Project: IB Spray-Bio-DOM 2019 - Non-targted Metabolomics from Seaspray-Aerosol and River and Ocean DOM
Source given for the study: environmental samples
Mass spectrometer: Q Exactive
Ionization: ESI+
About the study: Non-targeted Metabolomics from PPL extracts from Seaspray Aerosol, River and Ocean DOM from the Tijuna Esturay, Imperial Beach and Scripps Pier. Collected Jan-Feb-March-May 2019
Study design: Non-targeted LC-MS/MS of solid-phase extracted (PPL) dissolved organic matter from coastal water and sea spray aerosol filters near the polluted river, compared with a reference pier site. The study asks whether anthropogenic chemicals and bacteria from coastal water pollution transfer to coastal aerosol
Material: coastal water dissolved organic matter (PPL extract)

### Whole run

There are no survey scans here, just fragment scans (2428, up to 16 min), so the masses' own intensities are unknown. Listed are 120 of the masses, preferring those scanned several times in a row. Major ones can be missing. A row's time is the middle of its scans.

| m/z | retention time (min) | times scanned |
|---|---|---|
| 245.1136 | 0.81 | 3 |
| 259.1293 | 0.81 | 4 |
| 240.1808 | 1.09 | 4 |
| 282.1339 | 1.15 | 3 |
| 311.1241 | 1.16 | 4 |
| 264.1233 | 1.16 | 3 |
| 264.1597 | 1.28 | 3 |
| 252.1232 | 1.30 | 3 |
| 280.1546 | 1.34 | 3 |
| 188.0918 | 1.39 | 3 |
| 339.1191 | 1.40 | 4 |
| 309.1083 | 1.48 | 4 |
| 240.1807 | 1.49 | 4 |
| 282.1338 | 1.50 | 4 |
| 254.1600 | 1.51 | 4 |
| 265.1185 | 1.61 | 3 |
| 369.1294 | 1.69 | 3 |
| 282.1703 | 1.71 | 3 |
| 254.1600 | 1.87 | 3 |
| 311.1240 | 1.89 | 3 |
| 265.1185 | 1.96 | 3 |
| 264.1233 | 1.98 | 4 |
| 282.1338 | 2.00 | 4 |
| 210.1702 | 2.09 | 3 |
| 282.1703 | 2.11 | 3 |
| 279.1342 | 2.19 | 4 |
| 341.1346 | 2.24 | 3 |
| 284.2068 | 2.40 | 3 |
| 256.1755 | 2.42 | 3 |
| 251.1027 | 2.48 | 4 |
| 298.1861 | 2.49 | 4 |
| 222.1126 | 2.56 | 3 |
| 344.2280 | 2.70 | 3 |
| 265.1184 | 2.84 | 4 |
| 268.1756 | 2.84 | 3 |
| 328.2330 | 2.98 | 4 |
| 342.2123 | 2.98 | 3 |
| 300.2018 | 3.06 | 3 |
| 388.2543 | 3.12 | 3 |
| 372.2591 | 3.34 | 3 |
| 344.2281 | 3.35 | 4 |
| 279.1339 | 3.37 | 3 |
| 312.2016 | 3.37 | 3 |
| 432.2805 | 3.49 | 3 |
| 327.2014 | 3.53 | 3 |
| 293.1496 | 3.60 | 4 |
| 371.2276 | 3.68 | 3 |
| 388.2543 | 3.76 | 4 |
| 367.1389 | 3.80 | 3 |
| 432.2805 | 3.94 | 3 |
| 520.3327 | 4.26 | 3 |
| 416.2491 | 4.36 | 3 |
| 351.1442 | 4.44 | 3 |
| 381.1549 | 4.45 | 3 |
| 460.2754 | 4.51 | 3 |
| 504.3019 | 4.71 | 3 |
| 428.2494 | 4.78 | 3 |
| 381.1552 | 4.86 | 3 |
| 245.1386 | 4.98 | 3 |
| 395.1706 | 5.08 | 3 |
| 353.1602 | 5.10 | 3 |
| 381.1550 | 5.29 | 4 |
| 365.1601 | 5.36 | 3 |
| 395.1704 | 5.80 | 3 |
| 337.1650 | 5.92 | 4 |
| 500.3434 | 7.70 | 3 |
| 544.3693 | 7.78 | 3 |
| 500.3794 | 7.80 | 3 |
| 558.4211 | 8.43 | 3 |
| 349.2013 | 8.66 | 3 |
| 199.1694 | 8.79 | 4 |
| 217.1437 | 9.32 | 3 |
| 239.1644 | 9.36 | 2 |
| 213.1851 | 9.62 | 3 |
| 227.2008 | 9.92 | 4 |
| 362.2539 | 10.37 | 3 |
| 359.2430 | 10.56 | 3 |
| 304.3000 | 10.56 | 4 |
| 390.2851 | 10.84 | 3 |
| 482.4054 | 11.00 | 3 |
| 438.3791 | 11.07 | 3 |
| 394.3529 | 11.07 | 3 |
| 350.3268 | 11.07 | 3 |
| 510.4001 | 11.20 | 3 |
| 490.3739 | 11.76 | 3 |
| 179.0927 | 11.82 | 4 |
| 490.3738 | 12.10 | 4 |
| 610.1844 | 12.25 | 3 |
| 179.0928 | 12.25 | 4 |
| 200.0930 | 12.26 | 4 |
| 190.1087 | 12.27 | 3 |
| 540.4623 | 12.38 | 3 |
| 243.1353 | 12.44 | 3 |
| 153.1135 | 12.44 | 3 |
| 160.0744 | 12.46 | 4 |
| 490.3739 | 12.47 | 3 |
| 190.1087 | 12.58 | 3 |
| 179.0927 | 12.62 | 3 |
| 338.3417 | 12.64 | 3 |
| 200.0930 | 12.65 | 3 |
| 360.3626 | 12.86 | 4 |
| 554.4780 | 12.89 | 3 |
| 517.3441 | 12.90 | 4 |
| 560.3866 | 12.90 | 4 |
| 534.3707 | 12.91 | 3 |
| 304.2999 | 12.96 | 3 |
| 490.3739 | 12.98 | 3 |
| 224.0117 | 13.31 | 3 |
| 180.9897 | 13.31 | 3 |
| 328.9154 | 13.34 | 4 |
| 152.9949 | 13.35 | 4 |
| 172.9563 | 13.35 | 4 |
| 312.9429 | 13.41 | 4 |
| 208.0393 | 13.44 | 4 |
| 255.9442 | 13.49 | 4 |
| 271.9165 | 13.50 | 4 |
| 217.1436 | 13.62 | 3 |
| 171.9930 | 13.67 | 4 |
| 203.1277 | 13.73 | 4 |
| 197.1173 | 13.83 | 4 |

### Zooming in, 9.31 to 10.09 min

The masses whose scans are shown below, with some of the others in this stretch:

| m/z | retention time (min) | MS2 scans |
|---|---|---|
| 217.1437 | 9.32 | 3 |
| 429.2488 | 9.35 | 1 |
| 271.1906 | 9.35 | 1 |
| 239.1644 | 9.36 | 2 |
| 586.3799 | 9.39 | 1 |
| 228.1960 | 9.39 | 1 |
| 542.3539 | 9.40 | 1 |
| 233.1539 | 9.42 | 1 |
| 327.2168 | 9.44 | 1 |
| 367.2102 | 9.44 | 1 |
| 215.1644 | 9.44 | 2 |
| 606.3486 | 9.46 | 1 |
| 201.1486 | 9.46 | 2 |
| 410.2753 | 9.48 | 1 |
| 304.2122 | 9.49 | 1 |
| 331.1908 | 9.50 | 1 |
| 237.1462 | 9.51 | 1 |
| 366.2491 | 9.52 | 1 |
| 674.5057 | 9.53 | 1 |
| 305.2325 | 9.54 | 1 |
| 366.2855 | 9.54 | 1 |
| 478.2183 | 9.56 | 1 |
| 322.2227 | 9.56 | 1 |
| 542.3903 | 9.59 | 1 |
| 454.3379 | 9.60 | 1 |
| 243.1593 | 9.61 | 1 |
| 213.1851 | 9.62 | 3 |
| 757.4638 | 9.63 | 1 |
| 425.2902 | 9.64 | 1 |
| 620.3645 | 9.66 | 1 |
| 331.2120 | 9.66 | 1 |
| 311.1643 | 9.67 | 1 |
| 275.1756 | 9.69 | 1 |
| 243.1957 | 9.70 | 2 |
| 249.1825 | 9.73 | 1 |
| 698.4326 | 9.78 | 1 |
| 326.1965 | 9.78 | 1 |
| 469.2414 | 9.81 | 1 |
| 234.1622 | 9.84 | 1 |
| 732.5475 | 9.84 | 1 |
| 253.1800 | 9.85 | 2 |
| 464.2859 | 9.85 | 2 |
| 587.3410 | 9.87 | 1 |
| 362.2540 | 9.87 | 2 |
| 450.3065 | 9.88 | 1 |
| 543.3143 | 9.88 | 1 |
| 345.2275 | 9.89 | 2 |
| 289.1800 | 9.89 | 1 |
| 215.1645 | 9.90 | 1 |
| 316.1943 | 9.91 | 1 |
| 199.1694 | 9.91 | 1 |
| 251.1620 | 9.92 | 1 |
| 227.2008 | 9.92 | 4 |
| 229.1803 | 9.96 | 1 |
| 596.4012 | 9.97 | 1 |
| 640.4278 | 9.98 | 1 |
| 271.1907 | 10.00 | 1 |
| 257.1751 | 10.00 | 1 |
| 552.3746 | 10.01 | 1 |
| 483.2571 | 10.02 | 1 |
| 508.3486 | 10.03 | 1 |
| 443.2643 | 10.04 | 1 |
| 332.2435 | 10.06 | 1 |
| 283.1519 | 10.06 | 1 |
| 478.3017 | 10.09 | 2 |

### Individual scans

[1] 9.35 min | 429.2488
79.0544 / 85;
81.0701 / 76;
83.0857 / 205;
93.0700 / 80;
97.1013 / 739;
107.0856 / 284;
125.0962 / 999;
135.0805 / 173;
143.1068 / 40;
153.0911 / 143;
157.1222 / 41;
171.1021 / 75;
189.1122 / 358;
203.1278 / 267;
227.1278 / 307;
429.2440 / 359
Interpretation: Tentative composition C22H37O8+.
Annotated peaks:
- 79.0544 = C6H7+
- 81.0701 = C6H9+
- 83.0857 = C6H11+
- 93.0700 = C7H9+
- 97.1013 = C7H13+
- 107.0856 = C8H11+
- 125.0962 = C8H13O+
- 135.0805 = C9H11O+
- 143.1068 = C8H15O2+
- 153.0911 = C9H13O2+
- 157.1222 = C9H17O2+
- 171.1021 = C9H15O3+
- 189.1122 = C9H17O4+
- 203.1278 = C10H19O4+
- 227.1278 = C12H19O4+
- 429.2440 = precursor

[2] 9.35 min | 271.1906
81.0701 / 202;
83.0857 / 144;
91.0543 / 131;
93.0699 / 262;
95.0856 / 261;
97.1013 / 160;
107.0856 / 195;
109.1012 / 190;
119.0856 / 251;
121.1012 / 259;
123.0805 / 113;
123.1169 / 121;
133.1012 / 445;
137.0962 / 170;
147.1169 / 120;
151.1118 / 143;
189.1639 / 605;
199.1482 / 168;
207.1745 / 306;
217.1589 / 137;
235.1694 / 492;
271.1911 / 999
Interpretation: C15H27O4+; most likely C15H26O4 as [M+H]+. No structure assigned. Likely class: Fatty Acyls.
Annotated peaks:
- 81.0701 = C6H9+
- 83.0857 = C6H11+
- 91.0543 = C7H7+
- 93.0699 = C7H9+
- 95.0856 = C7H11+
- 97.1013 = C7H13+
- 107.0856 = C8H11+
- 109.1012 = C8H13+
- 119.0856 = C9H11+
- 121.1012 = C9H13+
- 123.0805 = C8H11O+
- 123.1169 = C9H15+
- 137.0962 = C9H13O+
- 147.1169 = C11H15+
- 151.1118 = C10H15O+
- 189.1639 = C14H21+
- 199.1482 = C15H19+
- 207.1745 = C14H23O+ loss of CH2O2 + H2O
- 217.1589 = C15H21O+ loss of 3 H2O
- 235.1694 = C15H23O2+ loss of 2 H2O
- 271.1911 = precursor

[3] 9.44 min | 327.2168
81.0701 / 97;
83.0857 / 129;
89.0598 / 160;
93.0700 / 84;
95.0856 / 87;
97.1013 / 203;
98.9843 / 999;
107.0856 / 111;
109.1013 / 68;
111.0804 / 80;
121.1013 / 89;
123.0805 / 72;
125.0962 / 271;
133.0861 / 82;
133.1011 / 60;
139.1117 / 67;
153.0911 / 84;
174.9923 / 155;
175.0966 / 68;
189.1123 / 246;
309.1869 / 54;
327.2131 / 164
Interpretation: Tentative composition C18H31O5+.

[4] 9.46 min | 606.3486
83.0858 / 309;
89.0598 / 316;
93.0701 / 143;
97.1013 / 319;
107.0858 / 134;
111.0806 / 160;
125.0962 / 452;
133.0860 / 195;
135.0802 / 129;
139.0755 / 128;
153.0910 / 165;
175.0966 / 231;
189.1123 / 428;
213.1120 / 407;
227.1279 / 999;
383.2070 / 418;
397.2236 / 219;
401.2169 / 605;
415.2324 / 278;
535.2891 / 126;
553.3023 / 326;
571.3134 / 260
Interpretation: Tentative composition C29H52NO12+.
Annotated peaks:
- 83.0858 = C6H11+
- 89.0598 = C4H9O2+
- 93.0701 = C7H9+
- 97.1013 = C7H13+
- 107.0858 = C8H11+
- 111.0806 = C7H11O+
- 125.0962 = C8H13O+
- 135.0802 = C9H11O+
- 139.0755 = C8H11O2+
- 153.0910 = C9H13O2+
- 175.0966 = C8H15O4+
- 189.1123 = C9H17O4+
- 213.1120 = C11H17O4+
- 227.1279 = C12H19O4+
- 383.2070 = C20H31O7+
- 397.2236 = C21H33O7+
- 401.2169 = C20H33O8+
- 415.2324 = C21H35O8+
- 535.2891 = C29H43O9+
- 553.3023 = C29H45O10+ loss of 2 H2O + NH3
- 571.3134 = C29H47O11+ loss of H2O + NH3

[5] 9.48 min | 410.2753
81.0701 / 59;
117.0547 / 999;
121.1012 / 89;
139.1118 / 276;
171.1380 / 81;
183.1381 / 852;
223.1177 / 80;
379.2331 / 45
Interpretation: C19H40NO8+; most likely C19H36O8 as [M+NH4]+. No structure assigned.
Annotated peaks:
- 81.0701 = C6H9+
- 117.0547 = C5H9O3+
- 121.1012 = C9H13+
- 139.1118 = C9H15O+
- 171.1380 = C10H19O2+
- 183.1381 = C11H19O2+
- 223.1177 = C9H19O6+
- 379.2331 = C18H35O8+ loss of CH5N

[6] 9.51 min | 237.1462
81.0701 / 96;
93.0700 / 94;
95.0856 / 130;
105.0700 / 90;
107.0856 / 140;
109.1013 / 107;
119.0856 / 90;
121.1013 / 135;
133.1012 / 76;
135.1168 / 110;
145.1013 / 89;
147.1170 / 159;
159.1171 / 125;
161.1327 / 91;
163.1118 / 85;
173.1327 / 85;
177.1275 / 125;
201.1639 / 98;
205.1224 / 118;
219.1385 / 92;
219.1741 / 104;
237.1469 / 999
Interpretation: Tentative composition C12H22NaO3+.
Annotated peaks:
- 81.0701 = C6H9+
- 93.0700 = C7H9+
- 95.0856 = C7H11+
- 105.0700 = C8H9+
- 107.0856 = C8H11+
- 109.1013 = C8H13+
- 119.0856 = C9H11+
- 121.1013 = C9H13+
- 135.1168 = C10H15+
- 145.1013 = C11H13+
- 147.1170 = C11H15+
- 159.1171 = C12H15+
- 161.1327 = C12H17+
- 163.1118 = C11H15O+
- 177.1275 = C12H17O+
- 237.1469 = precursor

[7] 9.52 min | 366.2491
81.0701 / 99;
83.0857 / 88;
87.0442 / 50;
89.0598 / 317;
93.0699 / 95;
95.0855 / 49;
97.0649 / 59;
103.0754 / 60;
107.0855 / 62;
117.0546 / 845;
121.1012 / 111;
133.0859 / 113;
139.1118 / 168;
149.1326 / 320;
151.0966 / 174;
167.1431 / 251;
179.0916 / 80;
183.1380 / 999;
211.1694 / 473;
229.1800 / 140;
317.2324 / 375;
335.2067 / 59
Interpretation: C17H36NO7+; most likely C17H32O7 as [M+NH4]+. No structure assigned. Likely class: Carboxylic acids and derivatives. This scan alone may not settle the call.
Annotated peaks:
- 81.0701 = C6H9+
- 83.0857 = C6H11+
- 87.0442 = C4H7O2+
- 89.0598 = C4H9O2+
- 93.0699 = C7H9+
- 95.0855 = C7H11+
- 97.0649 = C6H9O+
- 103.0754 = C5H11O2+
- 107.0855 = C8H11+
- 117.0546 = C5H9O3+
- 121.1012 = C9H13+
- 139.1118 = C9H15O+
- 149.1326 = C11H17+
- 151.0966 = C6H15O4+
- 167.1431 = C11H19O+
- 179.0916 = C7H15O5+
- 183.1380 = C11H19O2+
- 229.1800 = C13H25O3+
- 335.2067 = C16H31O7+ loss of CH5N

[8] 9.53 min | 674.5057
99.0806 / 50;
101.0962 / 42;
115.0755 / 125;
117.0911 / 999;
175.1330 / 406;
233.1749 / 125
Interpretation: [M+NH4]+ of C33H68O12, probably PPG (11), CC(O)COC(C)COC(C)COC(C)COC(C)COC(C)COC(C)COC(C)COC(C)COC(C)COC(C)CO. Likely class: Organooxygen compounds.
Annotated peaks:
- 99.0806 = C6H11O+
- 101.0962 = C6H13O+
- 115.0755 = C6H11O2+
- 117.0911 = C6H13O2+
- 175.1330 = C9H19O3+
- 233.1749 = C12H25O4+
Possible structures for C33H68O12 [M+NH4]+ (probability):
- PPG (11), CC(O)COC(C)COC(C)COC(C)COC(C)COC(C)COC(C)COC(C)COC(C)COC(C)COC(C)CO (0.71)
- not listed (0.29)

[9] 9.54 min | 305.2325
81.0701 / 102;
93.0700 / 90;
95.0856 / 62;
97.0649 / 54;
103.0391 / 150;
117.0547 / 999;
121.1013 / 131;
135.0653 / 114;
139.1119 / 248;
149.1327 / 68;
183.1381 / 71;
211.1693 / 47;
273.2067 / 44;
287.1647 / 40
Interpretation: C16H33O5+; most likely C16H32O5 as [M+H]+. No structure assigned. This scan alone may not settle the call.
Annotated peaks:
- 81.0701 = C6H9+
- 93.0700 = C7H9+
- 95.0856 = C7H11+
- 97.0649 = C6H9O+
- 103.0391 = C4H7O3+
- 117.0547 = C5H9O3+
- 121.1013 = C9H13+
- 135.0653 = C5H11O4+
- 139.1119 = C9H15O+
- 149.1327 = C11H17+
- 211.1693 = C13H23O2+
- 273.2067 = C15H29O4+ loss of CH4O

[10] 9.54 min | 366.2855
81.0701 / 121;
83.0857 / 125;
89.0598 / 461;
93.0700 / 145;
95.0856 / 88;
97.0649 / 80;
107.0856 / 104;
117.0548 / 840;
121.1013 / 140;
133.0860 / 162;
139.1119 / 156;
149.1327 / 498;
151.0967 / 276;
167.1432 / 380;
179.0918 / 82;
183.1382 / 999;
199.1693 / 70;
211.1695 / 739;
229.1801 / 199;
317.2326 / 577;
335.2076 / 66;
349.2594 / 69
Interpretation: Tentatively 2-[2-[2-(2-hydroxyethoxy)ethoxy]ethoxy]ethyl decanoate, CCCCCCCCCC(=O)OCCOCCOCCOCCO or a related isomer (C18H36O6, [M+NH4]+). Likely class: Fatty Acyls.
Annotated peaks:
- 81.0701 = C6H9+
- 83.0857 = C6H11+
- 89.0598 = C4H9O2+
- 93.0700 = C7H9+
- 95.0856 = C7H11+
- 97.0649 = C6H9O+
- 107.0856 = C8H11+
- 117.0548 = C5H9O3+
- 121.1013 = C9H13+
- 139.1119 = C9H15O+
- 149.1327 = C11H17+
- 151.0967 = C6H15O4+
- 167.1432 = C11H19O+
- 179.0918 = C7H15O5+
- 183.1382 = C11H19O2+
- 199.1693 = C12H23O2+
- 317.2326 = C17H33O5+
- 349.2594 = C18H37O6+ loss of NH3

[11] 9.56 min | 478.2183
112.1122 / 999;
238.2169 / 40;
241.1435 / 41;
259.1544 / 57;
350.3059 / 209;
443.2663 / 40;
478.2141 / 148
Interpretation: Low-mass fragments fit 112.1122 C7H14N+. Ranked ion formulas (unconfirmed): C23H32N3O8+, score 0.28. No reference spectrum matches.

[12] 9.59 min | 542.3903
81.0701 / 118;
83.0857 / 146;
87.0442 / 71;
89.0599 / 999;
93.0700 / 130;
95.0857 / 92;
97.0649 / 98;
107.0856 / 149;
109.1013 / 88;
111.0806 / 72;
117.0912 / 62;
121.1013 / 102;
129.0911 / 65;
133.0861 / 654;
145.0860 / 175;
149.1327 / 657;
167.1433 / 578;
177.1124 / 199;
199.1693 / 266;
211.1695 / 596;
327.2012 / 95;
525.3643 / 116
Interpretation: Tentative composition C26H56NO10+. This spectrum alone may not be enough to confirm it.
Annotated peaks:
- 81.0701 = C6H9+
- 83.0857 = C6H11+
- 87.0442 = C4H7O2+
- 89.0599 = C4H9O2+
- 93.0700 = C7H9+
- 95.0857 = C7H11+
- 97.0649 = C6H9O+
- 107.0856 = C8H11+
- 109.1013 = C8H13+
- 111.0806 = C7H11O+
- 117.0912 = C6H13O2+
- 121.1013 = C9H13+
- 129.0911 = C7H13O2+
- 145.0860 = C7H13O3+
- 149.1327 = C11H17+
- 167.1433 = C11H19O+
- 177.1124 = C8H17O4+
- 199.1693 = C12H23O2+
- 211.1695 = C13H23O2+
- 327.2012 = C14H31O8+
- 525.3643 = C26H53O10+ loss of NH3

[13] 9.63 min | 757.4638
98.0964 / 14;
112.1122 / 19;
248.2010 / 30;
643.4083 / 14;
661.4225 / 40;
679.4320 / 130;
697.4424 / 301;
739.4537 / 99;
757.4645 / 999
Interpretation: C42H65N2O10+; most likely C42H64N2O10 as [M+H]+. No structure assigned.
Annotated peaks:
- 98.0964 = C6H12N+
- 112.1122 = C7H14N+
- 248.2010 = C16H26NO+
- 661.4225 = C40H57N2O6+
- 679.4320 = C40H59N2O7+ loss of C2H6O3
- 697.4424 = C40H61N2O8+ loss of C2H4O2
- 739.4537 = C42H63N2O9+ loss of H2O
- 757.4645 = precursor
Possible structures for C42H64N2O10 [M+H]+ (probability):
- CNCCNCC1(O)C2OC(=O)C=C2C2C(CC3(O)C2(C)CCC2C3(O)CC3CC(C(C)C4CCCC4)CCC4C(O)CCC2(C=O)C34OC(C)=O)C1O (in silico) (0.05)
- CNCCNCC1(O)C2OC(=O)C=C2C2C(CC3(OC(C)=O)C2(C)CCC2C3(O)CC3CC(C(C)C4CCCC4)CCC4C(O)CCC2(C=O)C34O)C1O (in silico) (0.03)
- CNCCNCC1(O)C2OC(=O)C=C2C2C(CC3(O)C2(C)CCC2C3(O)CC3CC(C(C)C4CCCC4)CCC4C(OC(C)=O)CCC2(C=O)C34O)C1O (in silico) (0.03)
- not listed (0.89)

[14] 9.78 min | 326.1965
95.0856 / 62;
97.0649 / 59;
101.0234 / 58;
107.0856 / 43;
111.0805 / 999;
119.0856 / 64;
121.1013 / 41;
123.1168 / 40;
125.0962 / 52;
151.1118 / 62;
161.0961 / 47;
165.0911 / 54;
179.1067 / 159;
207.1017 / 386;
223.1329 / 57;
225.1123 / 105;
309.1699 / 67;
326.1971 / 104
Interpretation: C17H28NO5+; most likely C17H24O5 as [M+NH4]+. No structure assigned.
Annotated peaks:
- 95.0856 = C7H11+
- 97.0649 = C6H9O+
- 101.0234 = C4H5O3+
- 107.0856 = C8H11+
- 111.0805 = C7H11O+
- 119.0856 = C9H11+
- 121.1013 = C9H13+
- 123.1168 = C9H15+
- 125.0962 = C8H13O+
- 151.1118 = C10H15O+
- 161.0961 = C11H13O+
- 165.0911 = C10H13O2+
- 179.1067 = C11H15O2+
- 207.1017 = C12H15O3+
- 223.1329 = C13H19O3+
- 225.1123 = C12H17O4+
- 309.1699 = C17H25O5+ loss of NH3
- 326.1971 = precursor

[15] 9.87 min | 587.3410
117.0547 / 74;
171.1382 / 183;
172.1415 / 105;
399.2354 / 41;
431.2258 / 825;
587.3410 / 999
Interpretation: C28H52NaO11+; most likely C28H52O11 as [M+Na]+. No structure assigned. This ion alone may not settle the call.
Annotated peaks:
- 117.0547 = C5H9O3+
- 171.1382 = C10H19O2+
- 399.2354 = C19H36NaO7+
- 431.2258 = C19H36NaO9+
- 587.3410 = precursor

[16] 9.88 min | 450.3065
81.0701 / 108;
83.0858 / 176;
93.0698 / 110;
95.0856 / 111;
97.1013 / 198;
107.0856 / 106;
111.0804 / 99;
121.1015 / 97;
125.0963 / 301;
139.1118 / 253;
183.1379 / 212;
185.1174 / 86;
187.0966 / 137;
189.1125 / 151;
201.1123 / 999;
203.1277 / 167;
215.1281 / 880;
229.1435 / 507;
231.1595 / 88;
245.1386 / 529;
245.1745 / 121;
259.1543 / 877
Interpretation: Tentative composition C22H44NO8+.
Annotated peaks:
- 81.0701 = C6H9+
- 83.0858 = C6H11+
- 93.0698 = C7H9+
- 95.0856 = C7H11+
- 97.1013 = C7H13+
- 107.0856 = C8H11+
- 111.0804 = C7H11O+
- 121.1015 = C9H13+
- 125.0963 = C8H13O+
- 139.1118 = C9H15O+
- 183.1379 = C11H19O2+
- 185.1174 = C10H17O3+
- 187.0966 = C9H15O4+
- 189.1125 = C9H17O4+
- 201.1123 = C10H17O4+
- 203.1277 = C10H19O4+
- 215.1281 = C11H19O4+
- 229.1435 = C12H21O4+
- 231.1595 = C12H23O4+
- 245.1386 = C12H21O5+
- 245.1745 = C13H25O4+
- 259.1543 = C13H23O5+

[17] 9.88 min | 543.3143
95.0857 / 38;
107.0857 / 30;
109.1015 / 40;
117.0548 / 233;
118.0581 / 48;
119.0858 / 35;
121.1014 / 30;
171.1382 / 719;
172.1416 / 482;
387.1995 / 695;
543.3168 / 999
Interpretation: Low-mass fragments fit 171.1382 C10H19O2+, 117.0548 C5H9O3+, 109.1015 C8H13+, 95.0857 C7H11+. No confident formula. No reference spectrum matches.

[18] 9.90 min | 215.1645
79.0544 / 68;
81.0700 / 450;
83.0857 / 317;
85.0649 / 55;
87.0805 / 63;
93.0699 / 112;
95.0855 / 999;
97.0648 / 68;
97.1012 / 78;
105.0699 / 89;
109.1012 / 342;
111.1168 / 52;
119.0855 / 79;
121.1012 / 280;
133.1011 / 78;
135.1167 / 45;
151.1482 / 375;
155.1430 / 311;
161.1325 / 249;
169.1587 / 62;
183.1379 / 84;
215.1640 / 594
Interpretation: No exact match. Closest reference: 3-Hydroxydecanoic acid, CCCCCCCC(O)CC(=O)O ([M+H]+ 189.1485), shifted by +26.0157 (+C2H2). Formula C12H22O3, [M+H]+. The formula is firmer than the structure.
Annotated peaks:
- 79.0544 = C6H7+
- 81.0700 = C6H9+
- 83.0857 = C6H11+
- 85.0649 = C5H9O+
- 87.0805 = C5H11O+
- 93.0699 = C7H9+
- 95.0855 = C7H11+
- 97.0648 = C6H9O+
- 97.1012 = C7H13+
- 105.0699 = C8H9+
- 109.1012 = C8H13+
- 111.1168 = C8H15+
- 119.0855 = C9H11+
- 121.1012 = C9H13+
- 135.1167 = C10H15+
- 155.1430 = C10H19O+ loss of C2H4O2
- 161.1325 = C12H17+ loss of 3 H2O
- 215.1640 = precursor

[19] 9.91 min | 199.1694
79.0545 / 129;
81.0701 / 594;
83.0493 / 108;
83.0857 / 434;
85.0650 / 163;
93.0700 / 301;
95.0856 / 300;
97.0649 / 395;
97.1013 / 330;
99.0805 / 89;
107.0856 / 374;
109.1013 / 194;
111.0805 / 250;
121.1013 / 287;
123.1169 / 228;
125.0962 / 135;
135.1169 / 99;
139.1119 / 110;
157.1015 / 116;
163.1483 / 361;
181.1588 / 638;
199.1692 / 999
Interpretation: The ion is C12H23O2+.
Annotated peaks:
- 79.0545 = C6H7+
- 81.0701 = C6H9+
- 83.0493 = C5H7O+
- 83.0857 = C6H11+
- 85.0650 = C5H9O+
- 93.0700 = C7H9+
- 95.0856 = C7H11+
- 97.0649 = C6H9O+
- 97.1013 = C7H13+
- 99.0805 = C6H11O+
- 107.0856 = C8H11+
- 109.1013 = C8H13+ loss of C4H10O2
- 111.0805 = C7H11O+ loss of C5H12O
- 121.1013 = C9H13+
- 123.1169 = C9H15+ loss of C3H8O2
- 125.0962 = C8H13O+ loss of C4H10O
- 135.1169 = C10H15+
- 139.1119 = C9H15O+ loss of C3H8O
- 163.1483 = C12H19+ loss of 2 H2O
- 181.1588 = C12H21O+ loss of H2O
- 199.1692 = precursor

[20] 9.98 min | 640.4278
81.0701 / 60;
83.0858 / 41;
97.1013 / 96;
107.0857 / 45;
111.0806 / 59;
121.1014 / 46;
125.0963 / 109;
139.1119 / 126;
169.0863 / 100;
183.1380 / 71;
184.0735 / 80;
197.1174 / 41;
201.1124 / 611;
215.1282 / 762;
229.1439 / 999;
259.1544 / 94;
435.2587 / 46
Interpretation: Tentative composition C31H62NO12+. This ion alone may not settle the call.
Annotated peaks:
- 81.0701 = C6H9+
- 83.0858 = C6H11+
- 97.1013 = C7H13+
- 107.0857 = C8H11+
- 111.0806 = C7H11O+
- 121.1014 = C9H13+
- 125.0963 = C8H13O+
- 139.1119 = C9H15O+
- 169.0863 = C9H13O3+
- 183.1380 = C11H19O2+
- 197.1174 = C11H17O3+
- 201.1124 = C10H17O4+
- 215.1282 = C11H19O4+
- 229.1439 = C12H21O4+
- 259.1544 = C13H23O5+
- 435.2587 = C21H39O9+

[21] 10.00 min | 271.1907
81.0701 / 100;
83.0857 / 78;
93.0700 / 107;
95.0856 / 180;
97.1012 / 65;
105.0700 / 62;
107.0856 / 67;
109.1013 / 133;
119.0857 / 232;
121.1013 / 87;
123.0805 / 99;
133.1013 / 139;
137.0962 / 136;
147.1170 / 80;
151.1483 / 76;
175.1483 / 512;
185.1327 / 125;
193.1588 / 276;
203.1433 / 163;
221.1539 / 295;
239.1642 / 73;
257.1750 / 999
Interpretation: A weak lead: FA 14:2;O2 methyl ester, C15H26O4, [M+H]+.
Annotated peaks:
- 81.0701 = C6H9+
- 83.0857 = C6H11+
- 93.0700 = C7H9+
- 95.0856 = C7H11+
- 97.1012 = C7H13+
- 105.0700 = C8H9+
- 107.0856 = C8H11+
- 109.1013 = C8H13+
- 119.0857 = C9H11+
- 121.1013 = C9H13+
- 123.0805 = C8H11O+
- 137.0962 = C9H13O+
- 147.1170 = C11H15+
- 151.1483 = C11H19+
- 175.1483 = C13H19+
- 185.1327 = C14H17+
- 193.1588 = C13H21O+ loss of C2H6O3
- 203.1433 = C14H19O+
- 221.1539 = C14H21O2+
- 239.1642 = C14H23O3+ loss of CH4O
- 257.1750 = C14H25O4+ loss of CH2

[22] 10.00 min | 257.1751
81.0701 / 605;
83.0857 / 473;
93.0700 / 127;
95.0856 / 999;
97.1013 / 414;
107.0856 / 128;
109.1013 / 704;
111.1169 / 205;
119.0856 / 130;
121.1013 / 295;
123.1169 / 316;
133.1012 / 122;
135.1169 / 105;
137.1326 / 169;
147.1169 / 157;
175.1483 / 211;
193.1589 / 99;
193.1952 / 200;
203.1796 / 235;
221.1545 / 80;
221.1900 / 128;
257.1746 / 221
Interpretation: The ion is C14H25O4+. Likely class: Fatty Acyls.
Annotated peaks:
- 81.0701 = C6H9+
- 83.0857 = C6H11+
- 93.0700 = C7H9+
- 95.0856 = C7H11+
- 97.1013 = C7H13+
- 107.0856 = C8H11+
- 109.1013 = C8H13+
- 111.1169 = C8H15+
- 119.0856 = C9H11+
- 121.1013 = C9H13+
- 123.1169 = C9H15+
- 135.1169 = C10H15+
- 137.1326 = C10H17+
- 147.1169 = C11H15+
- 175.1483 = C13H19+
- 193.1589 = C13H21O+ loss of CH2O2 + H2O
- 221.1545 = C14H21O2+ loss of 2 H2O
- 257.1746 = precursor

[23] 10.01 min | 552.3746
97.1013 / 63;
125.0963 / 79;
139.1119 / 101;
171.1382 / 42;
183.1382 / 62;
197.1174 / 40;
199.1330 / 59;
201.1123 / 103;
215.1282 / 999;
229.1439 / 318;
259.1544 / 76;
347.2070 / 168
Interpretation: C27H54NO10+; most likely C27H50O10 as [M+NH4]+. No structure assigned.
Annotated peaks:
- 97.1013 = C7H13+
- 125.0963 = C8H13O+
- 139.1119 = C9H15O+
- 171.1382 = C10H19O2+
- 183.1382 = C11H19O2+
- 197.1174 = C11H17O3+
- 199.1330 = C11H19O3+
- 201.1123 = C10H17O4+
- 215.1282 = C11H19O4+
- 229.1439 = C12H21O4+
- 259.1544 = C13H23O5+
- 347.2070 = C17H31O7+

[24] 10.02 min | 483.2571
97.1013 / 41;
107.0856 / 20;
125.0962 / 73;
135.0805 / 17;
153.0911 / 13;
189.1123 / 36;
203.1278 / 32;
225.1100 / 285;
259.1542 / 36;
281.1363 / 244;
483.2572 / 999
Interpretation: C23H40NaO9+; most likely C23H40O9 as [M+Na]+. No structure assigned. Likely class: Glycerolipids.
Annotated peaks:
- 97.1013 = C7H13+
- 107.0856 = C8H11+
- 125.0962 = C8H13O+
- 135.0805 = C9H11O+
- 153.0911 = C9H13O2+
- 189.1123 = C9H17O4+
- 203.1278 = C10H19O4+
- 225.1100 = C10H18NaO4+
- 259.1542 = C13H23O5+
- 281.1363 = C13H22NaO5+
- 483.2572 = precursor

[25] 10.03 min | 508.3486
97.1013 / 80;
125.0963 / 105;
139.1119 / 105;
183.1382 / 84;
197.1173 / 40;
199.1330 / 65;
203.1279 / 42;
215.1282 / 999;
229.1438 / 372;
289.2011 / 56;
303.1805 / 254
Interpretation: C25H50NO9+; most likely C25H46O9 as [M+NH4]+. No structure assigned.
Annotated peaks:
- 97.1013 = C7H13+
- 125.0963 = C8H13O+
- 139.1119 = C9H15O+
- 183.1382 = C11H19O2+
- 197.1173 = C11H17O3+
- 199.1330 = C11H19O3+
- 203.1279 = C10H19O4+
- 215.1282 = C11H19O4+
- 229.1438 = C12H21O4+
- 289.2011 = C15H29O5+
- 303.1805 = C15H27O6+

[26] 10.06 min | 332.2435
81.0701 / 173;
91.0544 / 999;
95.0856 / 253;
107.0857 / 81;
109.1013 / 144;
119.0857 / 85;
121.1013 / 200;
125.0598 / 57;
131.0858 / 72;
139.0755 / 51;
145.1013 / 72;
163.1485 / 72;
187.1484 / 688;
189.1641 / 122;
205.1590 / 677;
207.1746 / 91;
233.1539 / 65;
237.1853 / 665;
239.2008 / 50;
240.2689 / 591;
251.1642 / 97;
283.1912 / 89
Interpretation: The ion is C17H34NO5+.
Annotated peaks:
- 81.0701 = C6H9+
- 91.0544 = C7H7+
- 95.0856 = C7H11+
- 107.0857 = C8H11+
- 109.1013 = C8H13+
- 119.0857 = C9H11+
- 121.1013 = C9H13+
- 125.0598 = C7H9O2+
- 131.0858 = C10H11+
- 139.0755 = C8H11O2+
- 145.1013 = C11H13+
- 163.1485 = C12H19+
- 187.1484 = C14H19+
- 189.1641 = C14H21+
- 205.1590 = C14H21O+
- 207.1746 = C14H23O+
- 233.1539 = C15H21O2+
- 237.1853 = C15H25O2+
- 239.2008 = C15H27O2+ loss of C2H7NO3
- 251.1642 = C15H23O3+
- 283.1912 = C16H27O4+

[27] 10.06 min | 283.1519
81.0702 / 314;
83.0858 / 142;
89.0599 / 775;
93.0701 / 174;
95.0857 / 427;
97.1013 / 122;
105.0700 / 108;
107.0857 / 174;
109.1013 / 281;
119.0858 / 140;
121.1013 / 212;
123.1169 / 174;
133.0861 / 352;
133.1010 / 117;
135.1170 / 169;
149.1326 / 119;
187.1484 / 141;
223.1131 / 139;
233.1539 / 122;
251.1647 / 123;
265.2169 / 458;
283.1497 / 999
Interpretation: Low-mass fragments fit 123.1169 C9H15+, 121.1013 C9H13+, 119.0858 C9H11+, 109.1013 C8H13+, 107.0857 C8H11+, 105.0700 C8H9+, 97.1013 C7H13+, 95.0857 C7H11+, 93.0701 C7H9+, 89.0599 C4H9O2+, 83.0858 C6H11+, 81.0702 C6H9+. No confident formula. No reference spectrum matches.

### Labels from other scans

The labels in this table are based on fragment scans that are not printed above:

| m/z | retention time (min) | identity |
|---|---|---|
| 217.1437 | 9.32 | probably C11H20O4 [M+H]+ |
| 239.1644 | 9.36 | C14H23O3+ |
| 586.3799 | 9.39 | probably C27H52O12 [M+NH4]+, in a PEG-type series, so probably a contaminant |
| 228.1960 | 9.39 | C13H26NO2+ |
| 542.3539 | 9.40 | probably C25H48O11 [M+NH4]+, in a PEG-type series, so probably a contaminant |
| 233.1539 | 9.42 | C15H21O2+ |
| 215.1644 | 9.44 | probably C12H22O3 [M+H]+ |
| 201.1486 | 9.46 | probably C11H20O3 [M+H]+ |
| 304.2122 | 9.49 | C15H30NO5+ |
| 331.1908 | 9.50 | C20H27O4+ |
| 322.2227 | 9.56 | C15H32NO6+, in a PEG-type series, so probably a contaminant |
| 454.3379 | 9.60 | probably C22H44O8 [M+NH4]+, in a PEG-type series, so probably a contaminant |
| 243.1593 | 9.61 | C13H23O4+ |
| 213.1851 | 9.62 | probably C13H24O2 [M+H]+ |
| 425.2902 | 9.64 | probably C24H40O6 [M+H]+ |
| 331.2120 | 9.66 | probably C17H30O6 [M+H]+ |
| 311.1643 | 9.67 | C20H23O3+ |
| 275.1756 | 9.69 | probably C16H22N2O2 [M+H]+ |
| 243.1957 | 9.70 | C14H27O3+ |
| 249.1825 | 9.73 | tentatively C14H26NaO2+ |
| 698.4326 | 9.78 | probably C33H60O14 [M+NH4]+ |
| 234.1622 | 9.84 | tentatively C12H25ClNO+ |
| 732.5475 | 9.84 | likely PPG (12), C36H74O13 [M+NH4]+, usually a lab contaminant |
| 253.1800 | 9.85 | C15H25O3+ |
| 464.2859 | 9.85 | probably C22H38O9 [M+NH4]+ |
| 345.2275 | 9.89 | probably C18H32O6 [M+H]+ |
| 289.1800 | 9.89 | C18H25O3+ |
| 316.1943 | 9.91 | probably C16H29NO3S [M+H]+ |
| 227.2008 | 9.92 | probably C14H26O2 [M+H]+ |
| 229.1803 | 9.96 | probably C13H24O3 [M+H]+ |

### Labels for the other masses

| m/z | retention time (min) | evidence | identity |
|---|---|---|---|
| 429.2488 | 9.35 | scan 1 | tentatively C22H37O8+ |
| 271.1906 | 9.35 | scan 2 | probably C15H26O4 [M+H]+ |
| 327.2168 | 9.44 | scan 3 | tentatively C18H31O5+ |
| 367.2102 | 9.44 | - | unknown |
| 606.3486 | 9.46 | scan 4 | tentatively C29H52NO12+ |
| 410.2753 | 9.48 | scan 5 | probably C19H36O8 [M+NH4]+, in a PEG-type series, so probably a contaminant |
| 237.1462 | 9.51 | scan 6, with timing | probably [M+Na]+ of the molecule that gives 215.1644 (C12H22O3) |
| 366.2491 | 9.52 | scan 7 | probably C17H32O7 [M+NH4]+, in a PEG-type series, so probably a contaminant |
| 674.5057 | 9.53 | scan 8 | likely PPG (11), C33H68O12 [M+NH4]+, usually a lab contaminant |
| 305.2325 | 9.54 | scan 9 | probably C16H32O5 [M+H]+ |
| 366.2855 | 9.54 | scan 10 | tentatively 2-[2-[2-(2-hydroxyethoxy)ethoxy]ethoxy]ethyl decanoate or an isomer, C18H36O6 [M+NH4]+, usually a lab contaminant |
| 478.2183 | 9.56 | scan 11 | unknown |
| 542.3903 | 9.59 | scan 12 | tentatively C26H56NO10+, in a PEG-type series, so probably a contaminant |
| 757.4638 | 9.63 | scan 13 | probably C42H64N2O10 [M+H]+ |
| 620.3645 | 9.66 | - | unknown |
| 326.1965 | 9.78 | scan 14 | probably C17H24O5 [M+NH4]+ |
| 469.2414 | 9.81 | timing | probably [M+Na]+ of the molecule that gives 464.2859 (C22H38O9) |
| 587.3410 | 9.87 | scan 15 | probably C28H52O11 [M+Na]+ |
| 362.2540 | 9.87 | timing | probably [M+NH4]+ of the molecule that gives 345.2275 (C18H32O6) |
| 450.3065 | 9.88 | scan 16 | tentatively C22H44NO8+ |
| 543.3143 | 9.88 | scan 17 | unknown |
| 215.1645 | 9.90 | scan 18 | probably C12H22O3 [M+H]+ |
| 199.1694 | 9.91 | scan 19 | C12H23O2+ |
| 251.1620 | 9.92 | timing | probably [M+Na]+ of the molecule that gives 229.1803 (C13H24O3) |
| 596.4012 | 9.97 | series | likely a PEG-type polymer or detergent, in a series 44.026 Da apart in neutral mass |
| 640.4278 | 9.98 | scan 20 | tentatively C31H62NO12+, in a PEG-type series, so probably a contaminant |
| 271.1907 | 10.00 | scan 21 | tentatively FA 14:2;O2 methyl ester, C15H26O4 [M+H]+ |
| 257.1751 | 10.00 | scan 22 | C14H25O4+ |
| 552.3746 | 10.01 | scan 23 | probably C27H50O10 [M+NH4]+, in a PEG-type series, so probably a contaminant |
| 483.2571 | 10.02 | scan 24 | probably C23H40O9 [M+Na]+ |
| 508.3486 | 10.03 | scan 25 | probably C25H46O9 [M+NH4]+, in a PEG-type series, so probably a contaminant |
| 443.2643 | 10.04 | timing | probably [M+H-H2O]+ of the molecule that gives 483.2571 (C23H40O9) |
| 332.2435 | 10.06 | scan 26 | C17H34NO5+ |
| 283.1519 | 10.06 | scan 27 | unknown |
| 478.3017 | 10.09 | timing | probably [M+NH4]+ of the molecule that gives 483.2571 (C23H40O9) |

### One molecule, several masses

- At 9.44 min, 2 masses probably come from one molecule, C12H22O3: 215.1644 [M+H]+ and 237.1462 [M+Na]+.
- At 9.85 min, 2 masses probably come from one molecule, C22H38O9: 464.2859 [M+NH4]+ and 469.2414 [M+Na]+.
- At 9.89 min, 2 masses probably come from one molecule, C18H32O6: 345.2275 [M+H]+ and 362.2540 [M+NH4]+.
- At 9.96 min, 2 masses probably come from one molecule, C13H24O3: 229.1803 [M+H]+ and 251.1620 [M+Na]+.
- At 10.02 min, 3 masses probably come from one molecule, C23H40O9: 483.2571 [M+Na]+, 478.3017 [M+NH4]+ and 443.2643 [M+H-H2O]+.